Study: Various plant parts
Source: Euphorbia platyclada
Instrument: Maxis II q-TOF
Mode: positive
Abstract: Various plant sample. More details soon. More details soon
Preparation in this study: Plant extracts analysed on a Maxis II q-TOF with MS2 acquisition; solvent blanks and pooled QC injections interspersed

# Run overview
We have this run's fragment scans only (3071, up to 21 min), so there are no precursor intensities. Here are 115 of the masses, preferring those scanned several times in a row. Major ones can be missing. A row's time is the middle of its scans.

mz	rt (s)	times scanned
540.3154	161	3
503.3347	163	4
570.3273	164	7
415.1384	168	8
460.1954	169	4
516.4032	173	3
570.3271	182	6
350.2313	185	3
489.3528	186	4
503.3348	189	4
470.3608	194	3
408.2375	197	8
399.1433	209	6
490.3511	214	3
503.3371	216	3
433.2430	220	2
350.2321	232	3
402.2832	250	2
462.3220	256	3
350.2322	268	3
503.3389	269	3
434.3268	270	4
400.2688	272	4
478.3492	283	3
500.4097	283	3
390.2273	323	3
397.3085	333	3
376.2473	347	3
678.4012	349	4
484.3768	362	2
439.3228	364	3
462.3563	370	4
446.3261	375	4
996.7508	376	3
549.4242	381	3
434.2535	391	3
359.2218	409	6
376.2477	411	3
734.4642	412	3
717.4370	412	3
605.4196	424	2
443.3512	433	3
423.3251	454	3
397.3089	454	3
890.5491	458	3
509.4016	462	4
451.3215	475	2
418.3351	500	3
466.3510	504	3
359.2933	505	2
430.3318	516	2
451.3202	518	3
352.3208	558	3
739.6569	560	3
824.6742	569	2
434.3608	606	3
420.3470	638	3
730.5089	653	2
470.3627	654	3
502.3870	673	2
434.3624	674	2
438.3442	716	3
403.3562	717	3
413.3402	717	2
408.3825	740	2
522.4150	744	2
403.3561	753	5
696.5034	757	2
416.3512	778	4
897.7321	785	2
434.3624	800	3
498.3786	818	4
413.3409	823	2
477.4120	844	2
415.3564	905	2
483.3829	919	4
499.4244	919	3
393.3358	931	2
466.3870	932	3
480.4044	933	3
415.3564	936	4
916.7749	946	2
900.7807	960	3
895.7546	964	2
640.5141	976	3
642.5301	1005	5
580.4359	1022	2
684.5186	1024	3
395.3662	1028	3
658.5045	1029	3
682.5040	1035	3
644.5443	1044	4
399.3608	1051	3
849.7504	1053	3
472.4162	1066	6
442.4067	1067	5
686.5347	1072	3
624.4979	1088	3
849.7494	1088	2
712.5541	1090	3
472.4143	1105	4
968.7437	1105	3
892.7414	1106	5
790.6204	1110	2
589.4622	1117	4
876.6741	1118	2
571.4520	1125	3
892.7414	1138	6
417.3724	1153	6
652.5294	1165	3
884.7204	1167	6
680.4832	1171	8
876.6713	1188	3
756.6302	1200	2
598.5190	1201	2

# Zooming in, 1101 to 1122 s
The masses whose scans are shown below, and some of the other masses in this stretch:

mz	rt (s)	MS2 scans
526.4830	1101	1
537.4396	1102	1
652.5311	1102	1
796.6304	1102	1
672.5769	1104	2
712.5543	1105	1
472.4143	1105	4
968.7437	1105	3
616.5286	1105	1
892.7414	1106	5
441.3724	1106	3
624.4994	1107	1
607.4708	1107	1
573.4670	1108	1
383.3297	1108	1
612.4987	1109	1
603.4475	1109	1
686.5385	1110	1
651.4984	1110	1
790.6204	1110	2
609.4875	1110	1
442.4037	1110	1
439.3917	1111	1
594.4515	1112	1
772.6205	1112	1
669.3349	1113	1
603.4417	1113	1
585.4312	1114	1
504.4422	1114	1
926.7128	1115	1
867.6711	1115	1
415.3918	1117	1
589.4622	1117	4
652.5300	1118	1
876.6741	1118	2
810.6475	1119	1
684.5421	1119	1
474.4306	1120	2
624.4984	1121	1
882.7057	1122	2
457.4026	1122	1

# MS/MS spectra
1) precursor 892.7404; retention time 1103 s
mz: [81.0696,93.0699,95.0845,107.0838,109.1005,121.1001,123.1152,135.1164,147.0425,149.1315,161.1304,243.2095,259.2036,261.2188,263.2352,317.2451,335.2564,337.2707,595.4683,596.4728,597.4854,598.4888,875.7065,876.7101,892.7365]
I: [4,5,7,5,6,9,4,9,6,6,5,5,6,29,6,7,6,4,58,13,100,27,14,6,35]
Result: The ion is C57H98NO6+. (p = 0.99). Likely class: Glycerolipids.
Annotated peaks: 81.0696 C6H9+; 93.0699 C7H9+; 95.0845 C7H11+; 107.0838 C8H11+; 109.1005 C8H13+; 123.1152 C9H15+; 135.1164 C10H15+; 147.0425 C9H7O2+; 243.2095 C18H27+; 259.2036 C18H27O+; 261.2188 C18H29O+; 263.2352 C18H31O+; 317.2451 C21H33O2+; 335.2564 C21H35O3+; 337.2707 C21H37O3+; 595.4683 C39H63O4+; 597.4854 C39H65O4+; 875.7065 C57H95O6+ loss of NH3; 892.7365 precursor

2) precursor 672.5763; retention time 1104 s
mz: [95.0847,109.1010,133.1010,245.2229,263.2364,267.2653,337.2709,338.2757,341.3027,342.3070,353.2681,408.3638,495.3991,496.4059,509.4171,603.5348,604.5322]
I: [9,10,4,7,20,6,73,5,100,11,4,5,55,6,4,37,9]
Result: Ion formula probably C39H78NO7+.
Annotated peaks: 95.0847 C7H11+; 109.1010 C8H13+; 263.2364 C18H31O+; 267.2653 C18H35O+; 337.2709 C21H37O3+; 341.3027 C21H41O3+; 353.2681 C21H37O4+; 604.5322 C38H70NO4+

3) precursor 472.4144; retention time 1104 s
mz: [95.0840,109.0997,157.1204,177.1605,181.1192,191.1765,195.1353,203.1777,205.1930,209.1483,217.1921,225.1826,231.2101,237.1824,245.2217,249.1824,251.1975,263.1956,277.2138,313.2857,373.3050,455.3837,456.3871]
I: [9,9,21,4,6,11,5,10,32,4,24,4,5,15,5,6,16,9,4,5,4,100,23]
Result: Ion formula probably C31H54NO2+. (p = 0.52).
Annotated peaks: 95.0840 C7H11+; 109.0997 C8H13+; 157.1204 C9H17O2+; 195.1353 C12H19O2+; 225.1826 C14H25O2+; 231.2101 C17H27+; 237.1824 C15H25O2+; 249.1824 C16H25O2+; 251.1975 C16H27O2+; 277.2138 C18H29O2+ loss of C13H25N; 313.2857 C23H37+ loss of C8H17NO2; 373.3050 C25H41O2+ loss of C6H13N; 455.3837 C31H51O2+ loss of NH3

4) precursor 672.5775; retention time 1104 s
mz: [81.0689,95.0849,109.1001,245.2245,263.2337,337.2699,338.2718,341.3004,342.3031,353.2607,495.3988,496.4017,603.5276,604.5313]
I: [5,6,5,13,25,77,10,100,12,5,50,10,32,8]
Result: Ion formula probably C39H78NO7+.
Annotated peaks: 81.0689 C6H9+; 95.0849 C7H11+; 109.1001 C8H13+; 245.2245 C18H29+; 263.2337 C18H31O+; 337.2699 C21H37O3+; 341.3004 C21H41O3+

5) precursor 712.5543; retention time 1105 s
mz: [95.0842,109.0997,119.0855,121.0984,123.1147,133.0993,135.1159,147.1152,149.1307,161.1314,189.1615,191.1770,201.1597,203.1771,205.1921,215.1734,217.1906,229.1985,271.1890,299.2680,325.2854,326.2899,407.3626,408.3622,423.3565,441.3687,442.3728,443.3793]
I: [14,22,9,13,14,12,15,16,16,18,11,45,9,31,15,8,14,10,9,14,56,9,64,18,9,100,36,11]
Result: [M+NH4]+ of C44H70O6; a weak lead is C=C(C)C1CCC2(CCC(=O)OC3CCCC3)CCC3(C)C(CCC4C5(C)CCC(OC(=O)CC(C)(C)CC(=O)O)C(C)(C)C5CCC43C)C12 or something close to it. (p = 0.50).
Annotated peaks: 95.0842 C7H11+; 109.0997 C8H13+; 119.0855 C9H11+; 123.1147 C9H15+; 135.1159 C10H15+; 147.1152 C11H15+; 271.1890 C15H27O4+; 325.2854 C24H37+; 407.3626 C30H47+; 408.3622 C29H46N+; 423.3565 C30H47O+; 441.3687 C30H49O2+

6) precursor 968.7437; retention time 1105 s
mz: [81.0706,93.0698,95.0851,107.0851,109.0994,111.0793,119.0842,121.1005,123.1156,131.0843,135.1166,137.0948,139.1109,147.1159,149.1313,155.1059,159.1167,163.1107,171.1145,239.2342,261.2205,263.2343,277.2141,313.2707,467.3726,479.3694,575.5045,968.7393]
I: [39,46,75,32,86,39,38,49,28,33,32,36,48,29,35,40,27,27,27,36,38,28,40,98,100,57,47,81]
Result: Ion formula probably C55H102NO12+. This scan alone may not settle the call. (p = 0.71).
Annotated peaks: 81.0706 C6H9+; 93.0698 C7H9+; 95.0851 C7H11+; 107.0851 C8H11+; 109.0994 C8H13+; 111.0793 C7H11O+; 119.0842 C9H11+; 123.1156 C9H15+; 131.0843 C10H11+; 135.1166 C10H15+; 137.0948 C9H13O+; 139.1109 C9H15O+; 147.1159 C11H15+; 155.1059 C9H15O2+; 159.1167 C12H15+; 163.1107 C11H15O+; 171.1145 C13H15+; 239.2342 C16H31O+; 261.2205 C18H29O+; 263.2343 C18H31O+; 277.2141 C18H29O2+; 313.2707 C19H37O3+; 467.3726 C28H51O5+; 575.5045 C37H67O4+; 968.7393 precursor

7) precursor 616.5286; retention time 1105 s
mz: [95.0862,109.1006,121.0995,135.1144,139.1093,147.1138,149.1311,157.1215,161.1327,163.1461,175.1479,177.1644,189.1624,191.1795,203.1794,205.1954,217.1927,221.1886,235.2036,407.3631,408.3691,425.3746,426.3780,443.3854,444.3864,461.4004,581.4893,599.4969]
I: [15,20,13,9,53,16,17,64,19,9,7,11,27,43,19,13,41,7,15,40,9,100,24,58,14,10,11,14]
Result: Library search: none. Formula: undetermined. Precursor loses NH3 to 599.4969, H2O + NH3 to 581.4893. Low-mass fragments fit 95.0862 C7H11+.

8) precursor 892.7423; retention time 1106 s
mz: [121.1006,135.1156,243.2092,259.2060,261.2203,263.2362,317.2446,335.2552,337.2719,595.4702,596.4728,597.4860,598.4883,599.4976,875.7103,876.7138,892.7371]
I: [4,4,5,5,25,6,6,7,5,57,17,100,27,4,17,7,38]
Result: The ion is C57H98NO6+. (p = 0.99). Likely class: Glycerolipids.
Annotated peaks: 135.1156 C10H15+; 243.2092 C18H27+; 259.2060 C18H27O+; 261.2203 C18H29O+; 263.2362 C18H31O+; 317.2446 C21H33O2+; 335.2552 C21H35O3+; 337.2719 C21H37O3+; 595.4702 C39H63O4+; 597.4860 C39H65O4+; 599.4976 C39H67O4+; 875.7103 C57H95O6+ loss of NH3; 892.7371 precursor

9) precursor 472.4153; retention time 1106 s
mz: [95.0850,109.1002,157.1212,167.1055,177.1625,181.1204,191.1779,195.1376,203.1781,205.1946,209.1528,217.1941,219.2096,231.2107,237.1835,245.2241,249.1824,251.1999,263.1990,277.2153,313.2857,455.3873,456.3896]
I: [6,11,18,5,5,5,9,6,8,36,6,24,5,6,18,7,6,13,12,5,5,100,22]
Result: Ion formula probably C31H54NO2+. (p = 0.52).
Annotated peaks: 95.0850 C7H11+; 109.1002 C8H13+; 157.1212 C9H17O2+; 167.1055 C10H15O2+; 181.1204 C11H17O2+; 195.1376 C12H19O2+; 209.1528 C13H21O2+; 219.2096 C16H27+; 231.2107 C17H27+; 237.1835 C15H25O2+; 245.2241 C18H29+; 249.1824 C16H25O2+; 251.1999 C16H27O2+; 263.1990 C17H27O2+; 277.2153 C18H29O2+ loss of C13H25N; 313.2857 C23H37+ loss of C8H17NO2; 455.3873 C31H51O2+ loss of NH3

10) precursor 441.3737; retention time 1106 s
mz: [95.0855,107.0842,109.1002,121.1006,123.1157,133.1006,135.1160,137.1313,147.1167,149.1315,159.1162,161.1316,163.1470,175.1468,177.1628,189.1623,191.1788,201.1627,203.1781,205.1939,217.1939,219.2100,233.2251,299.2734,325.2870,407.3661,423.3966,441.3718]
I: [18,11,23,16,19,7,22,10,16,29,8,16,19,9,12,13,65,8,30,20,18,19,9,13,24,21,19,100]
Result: The ion is C30H49O2+. (p = 1.00). Likely class: Prenol lipids.
Annotated peaks: 95.0855 C7H11+; 107.0842 C8H11+; 109.1002 C8H13+; 123.1157 C9H15+; 135.1160 C10H15+; 147.1167 C11H15+; 159.1162 C12H15+; 163.1470 C12H19+; 175.1468 C13H19+; 201.1627 C15H21+; 219.2100 C16H27+; 233.2251 C17H29+; 299.2734 C22H35+ loss of C8H14O2; 325.2870 C24H37+ loss of C6H12O2; 441.3718 precursor

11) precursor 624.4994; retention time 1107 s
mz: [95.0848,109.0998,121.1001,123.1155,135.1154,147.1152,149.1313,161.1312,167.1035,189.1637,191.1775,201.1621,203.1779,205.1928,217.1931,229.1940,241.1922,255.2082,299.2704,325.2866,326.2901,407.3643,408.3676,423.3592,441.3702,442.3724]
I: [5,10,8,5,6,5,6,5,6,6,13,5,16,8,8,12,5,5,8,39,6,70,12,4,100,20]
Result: Ion C40H66NO4+, likely [M+NH4]+ of C40H62O4; structure open. (p = 0.85).
Annotated peaks: 95.0848 C7H11+; 109.0998 C8H13+; 123.1155 C9H15+; 135.1154 C10H15+; 147.1152 C11H15+; 201.1621 C15H21+; 229.1940 C17H25+; 241.1922 C18H25+; 255.2082 C19H27+; 299.2704 C22H35+; 325.2866 C24H37+; 407.3643 C30H47+; 423.3592 C30H47O+; 441.3702 C30H49O2+ loss of C10H17NO2

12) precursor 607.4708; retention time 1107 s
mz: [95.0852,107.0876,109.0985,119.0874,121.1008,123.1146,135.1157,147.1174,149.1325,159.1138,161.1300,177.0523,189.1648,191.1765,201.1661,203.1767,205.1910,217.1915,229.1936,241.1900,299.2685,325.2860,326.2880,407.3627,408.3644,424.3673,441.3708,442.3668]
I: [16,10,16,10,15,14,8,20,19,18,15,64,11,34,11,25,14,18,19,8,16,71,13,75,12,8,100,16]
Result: Comes out with scan 11, and the two masses fit one molecule, C40H62O4, as [M+NH4]+ there and [M+H]+ here. So this ion is probably C40H63O4+.
Annotated peaks: 95.0852 C7H11+; 135.1157 C10H15+; 147.1174 C11H15+; 177.0523 C10H9O3+; 229.1936 C17H25+; 325.2860 C24H37+; 407.3627 C30H47+; 441.3708 C30H49O2+ loss of C10H14O2

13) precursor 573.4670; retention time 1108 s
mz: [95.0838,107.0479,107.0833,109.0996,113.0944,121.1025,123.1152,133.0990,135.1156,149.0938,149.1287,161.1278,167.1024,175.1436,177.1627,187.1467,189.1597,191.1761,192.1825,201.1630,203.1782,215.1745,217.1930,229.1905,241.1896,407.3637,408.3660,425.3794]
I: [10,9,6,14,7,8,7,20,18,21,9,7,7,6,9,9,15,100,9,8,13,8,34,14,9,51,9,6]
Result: Ion C40H61O2+, likely [M+H]+ of C40H60O2; structure open. (p = 0.83). Likely class: Prenol lipids.
Annotated peaks: 95.0838 C7H11+; 107.0479 C7H7O+; 109.0996 C8H13+; 113.0944 C7H13O+; 123.1152 C9H15+; 135.1156 C10H15+; 187.1467 C14H19+; 201.1630 C15H21+; 407.3637 C30H47+ loss of C10H14O2; 425.3794 C30H49O+ loss of C10H12O

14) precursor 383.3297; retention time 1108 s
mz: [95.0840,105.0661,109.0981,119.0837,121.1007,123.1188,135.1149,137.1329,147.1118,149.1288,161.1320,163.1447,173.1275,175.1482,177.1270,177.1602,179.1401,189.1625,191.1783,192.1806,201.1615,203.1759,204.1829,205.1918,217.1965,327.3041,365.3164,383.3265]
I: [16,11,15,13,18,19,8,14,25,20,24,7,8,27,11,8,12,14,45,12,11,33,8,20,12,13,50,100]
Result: The ion is C27H43O+. (p = 0.95).
Annotated peaks: 95.0840 C7H11+; 119.0837 C9H11+; 135.1149 C10H15+; 175.1482 C13H19+; 177.1270 C12H17O+; 201.1615 C15H21+ loss of C12H22O; 327.3041 C24H39+ loss of C3H4O; 365.3164 C27H41+ loss of H2O; 383.3265 precursor

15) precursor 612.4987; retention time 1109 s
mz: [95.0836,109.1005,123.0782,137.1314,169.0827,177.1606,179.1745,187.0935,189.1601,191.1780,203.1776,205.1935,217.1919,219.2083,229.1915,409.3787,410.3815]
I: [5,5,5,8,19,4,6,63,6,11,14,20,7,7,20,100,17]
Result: Ion C39H66NO4+, likely [M+NH4]+ of C39H62O4; structure open. (p = 0.86).
Annotated peaks: 95.0836 C7H11+; 109.1005 C8H13+; 219.2083 C16H27+; 409.3787 C30H49+

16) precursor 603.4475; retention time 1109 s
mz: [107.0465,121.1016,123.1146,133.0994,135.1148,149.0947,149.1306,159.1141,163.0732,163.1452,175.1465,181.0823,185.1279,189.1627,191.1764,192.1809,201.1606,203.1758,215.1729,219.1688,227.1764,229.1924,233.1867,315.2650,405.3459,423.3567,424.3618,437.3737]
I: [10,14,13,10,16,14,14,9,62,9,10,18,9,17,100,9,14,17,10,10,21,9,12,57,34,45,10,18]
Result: Ion formula probably C40H59O4+. This ion alone may not settle the call. (p = 0.65).
Annotated peaks: 135.1148 C10H15+; 149.0947 C10H13O+; 163.0732 C10H11O2+; 175.1465 C13H19+; 227.1764 C17H23+; 229.1924 C17H25+; 233.1867 C16H25O+; 315.2650 C22H35O+; 423.3567 C30H47O+ loss of C10H12O3; 437.3737 C31H49O+ loss of C9H10O3

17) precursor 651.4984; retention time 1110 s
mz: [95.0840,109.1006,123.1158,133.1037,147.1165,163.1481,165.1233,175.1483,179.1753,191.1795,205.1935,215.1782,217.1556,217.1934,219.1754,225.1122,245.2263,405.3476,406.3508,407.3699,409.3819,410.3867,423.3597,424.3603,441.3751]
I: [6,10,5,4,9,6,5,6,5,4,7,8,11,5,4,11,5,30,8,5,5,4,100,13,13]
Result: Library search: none. Formula candidates: C37H67N2O7+, score 0.08.

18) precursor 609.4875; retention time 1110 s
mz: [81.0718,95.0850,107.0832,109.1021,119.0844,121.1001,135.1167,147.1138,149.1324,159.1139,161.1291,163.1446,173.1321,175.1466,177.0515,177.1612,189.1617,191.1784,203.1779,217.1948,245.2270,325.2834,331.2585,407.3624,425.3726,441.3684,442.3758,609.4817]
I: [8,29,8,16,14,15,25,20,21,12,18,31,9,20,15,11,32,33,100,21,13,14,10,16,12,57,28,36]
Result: The ion is C40H65O4+. (p = 1.00). Likely class: Prenol lipids.
Annotated peaks: 95.0850 C7H11+; 109.1021 C8H13+; 119.0844 C9H11+; 135.1167 C10H15+; 173.1321 C13H17+; 175.1466 C13H19+; 245.2270 C18H29+; 331.2585 C22H35O2+; 407.3624 C30H47+; 425.3726 C30H49O+ loss of C10H16O3; 441.3684 C30H49O2+ loss of C10H16O2; 609.4817 precursor

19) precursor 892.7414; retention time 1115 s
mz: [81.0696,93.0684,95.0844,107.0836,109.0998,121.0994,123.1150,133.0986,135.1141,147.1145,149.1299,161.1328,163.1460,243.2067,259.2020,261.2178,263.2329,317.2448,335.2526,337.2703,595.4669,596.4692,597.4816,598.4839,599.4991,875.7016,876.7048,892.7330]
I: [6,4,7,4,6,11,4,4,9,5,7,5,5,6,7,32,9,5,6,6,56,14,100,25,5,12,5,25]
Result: The ion is C57H98NO6+. (p = 0.99). Likely class: Glycerolipids.
Annotated peaks: 81.0696 C6H9+; 93.0684 C7H9+; 95.0844 C7H11+; 107.0836 C8H11+; 109.0998 C8H13+; 123.1150 C9H15+; 163.1460 C12H19+; 261.2178 C18H29O+; 317.2448 C21H33O2+; 337.2703 C21H37O3+; 595.4669 C39H63O4+; 597.4816 C39H65O4+; 599.4991 C39H67O4+; 892.7330 precursor

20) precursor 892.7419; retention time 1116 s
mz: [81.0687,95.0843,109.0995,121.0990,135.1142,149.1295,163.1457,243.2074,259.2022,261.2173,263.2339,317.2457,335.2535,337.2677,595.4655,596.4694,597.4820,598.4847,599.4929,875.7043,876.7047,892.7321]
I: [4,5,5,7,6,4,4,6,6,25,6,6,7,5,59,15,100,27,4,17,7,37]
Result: The ion is C57H98NO6+. (p = 0.99). Likely class: Glycerolipids.
Annotated peaks: 81.0687 C6H9+; 95.0843 C7H11+; 109.0995 C8H13+; 243.2074 C18H27+; 259.2022 C18H27O+; 263.2339 C18H31O+; 317.2457 C21H33O2+; 335.2535 C21H35O3+; 595.4655 C39H63O4+; 597.4820 C39H65O4+; 875.7043 C57H95O6+ loss of NH3; 892.7321 precursor

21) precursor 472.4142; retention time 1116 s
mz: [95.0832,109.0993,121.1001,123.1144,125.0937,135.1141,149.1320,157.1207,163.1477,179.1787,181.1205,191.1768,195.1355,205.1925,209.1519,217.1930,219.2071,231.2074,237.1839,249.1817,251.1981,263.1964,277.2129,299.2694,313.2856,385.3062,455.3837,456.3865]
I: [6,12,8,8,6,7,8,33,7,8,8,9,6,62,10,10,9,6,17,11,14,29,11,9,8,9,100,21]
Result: Ion formula probably C31H54NO2+. (p = 0.52).
Annotated peaks: 109.0993 C8H13+; 157.1207 C9H17O2+; 163.1477 C12H19+; 179.1787 C13H23+; 181.1205 C11H17O2+; 195.1355 C12H19O2+; 209.1519 C13H21O2+; 237.1839 C15H25O2+; 249.1817 C16H25O2+; 251.1981 C16H27O2+; 277.2129 C18H29O2+ loss of C13H25N; 299.2694 C22H35+ loss of C9H19NO2; 313.2856 C23H37+ loss of C8H17NO2; 385.3062 C26H41O2+ loss of C5H13N; 455.3837 C31H51O2+ loss of NH3

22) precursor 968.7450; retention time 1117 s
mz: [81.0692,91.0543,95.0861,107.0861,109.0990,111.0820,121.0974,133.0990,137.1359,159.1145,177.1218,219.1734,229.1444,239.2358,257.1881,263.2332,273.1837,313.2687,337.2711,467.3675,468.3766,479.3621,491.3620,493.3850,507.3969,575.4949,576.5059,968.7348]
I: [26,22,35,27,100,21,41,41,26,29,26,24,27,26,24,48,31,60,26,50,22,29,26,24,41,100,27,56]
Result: Ion formula probably C55H102NO12+. This scan alone may not settle the call. (p = 0.70).
Annotated peaks: 81.0692 C6H9+; 91.0543 C7H7+; 95.0861 C7H11+; 107.0861 C8H11+; 111.0820 C7H11O+; 219.1734 C15H23O+; 229.1444 C12H21O4+; 239.2358 C16H31O+; 257.1881 C18H25O+; 263.2332 C18H31O+; 273.1837 C18H25O2+; 337.2711 C21H37O3+; 507.3969 C38H51+; 968.7348 precursor

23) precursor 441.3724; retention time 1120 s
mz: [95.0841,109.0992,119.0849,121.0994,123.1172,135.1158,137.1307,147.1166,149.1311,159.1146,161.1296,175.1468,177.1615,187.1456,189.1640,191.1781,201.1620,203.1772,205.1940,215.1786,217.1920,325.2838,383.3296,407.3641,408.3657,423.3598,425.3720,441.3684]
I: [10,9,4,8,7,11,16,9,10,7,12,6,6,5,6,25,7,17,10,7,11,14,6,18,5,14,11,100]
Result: The ion is C30H49O2+. (p = 1.00). Likely class: Prenol lipids.
Annotated peaks: 95.0841 C7H11+; 109.0992 C8H13+; 119.0849 C9H11+; 123.1172 C9H15+; 135.1158 C10H15+; 147.1166 C11H15+; 175.1468 C13H19+; 187.1456 C14H19+; 201.1620 C15H21+; 215.1786 C16H23+; 383.3296 C27H43O+ loss of C3H6O; 423.3598 C30H47O+ loss of H2O; 441.3684 precursor

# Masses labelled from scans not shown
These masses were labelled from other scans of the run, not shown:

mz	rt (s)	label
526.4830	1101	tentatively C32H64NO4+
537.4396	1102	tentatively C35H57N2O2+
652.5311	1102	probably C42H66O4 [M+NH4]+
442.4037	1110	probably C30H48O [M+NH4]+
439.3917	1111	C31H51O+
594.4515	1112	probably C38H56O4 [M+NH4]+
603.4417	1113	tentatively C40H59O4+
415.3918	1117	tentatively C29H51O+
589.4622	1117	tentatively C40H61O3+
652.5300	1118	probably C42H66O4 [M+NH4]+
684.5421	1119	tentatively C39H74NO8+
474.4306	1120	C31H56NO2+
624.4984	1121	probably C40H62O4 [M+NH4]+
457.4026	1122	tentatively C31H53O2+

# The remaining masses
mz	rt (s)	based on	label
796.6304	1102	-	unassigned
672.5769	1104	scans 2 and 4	tentatively C39H78NO7+
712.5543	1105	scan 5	tentatively C=C(C)C1CCC2(CCC(=O)OC3CCCC3)CCC3(C)C(CCC4C5(C)CCC(OC(=O)CC(C)(C)CC(=O)O)C(C)(C)C5CCC43C)C12 or an isomer, C44H70O6 [M+NH4]+
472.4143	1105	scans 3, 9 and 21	tentatively C31H54NO2+
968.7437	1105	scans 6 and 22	tentatively C55H102NO12+
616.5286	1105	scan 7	unassigned
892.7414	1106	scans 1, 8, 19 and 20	C57H98NO6+
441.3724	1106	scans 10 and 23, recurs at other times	C30H49O2+ (perhaps background, or a peak's tail)
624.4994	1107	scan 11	probably C40H62O4 [M+NH4]+
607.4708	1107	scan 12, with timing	probably [M+H]+ of the molecule that gives 624.4994 (C40H62O4)
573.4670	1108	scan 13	probably C40H60O2 [M+H]+
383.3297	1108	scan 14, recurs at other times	C27H43O+ (perhaps background, or a peak's tail)
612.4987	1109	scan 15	probably C39H62O4 [M+NH4]+
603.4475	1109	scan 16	tentatively C40H59O4+
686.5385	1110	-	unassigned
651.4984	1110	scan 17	unassigned
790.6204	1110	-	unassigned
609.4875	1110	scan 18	C40H65O4+
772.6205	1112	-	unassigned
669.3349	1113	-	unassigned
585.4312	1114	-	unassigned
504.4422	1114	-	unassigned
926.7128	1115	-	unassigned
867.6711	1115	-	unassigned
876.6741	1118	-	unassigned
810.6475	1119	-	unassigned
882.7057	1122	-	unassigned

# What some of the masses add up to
- At 1107 s, 2 masses probably come from one molecule, C40H62O4: 624.4994 [M+NH4]+ and 607.4708 [M+H]+.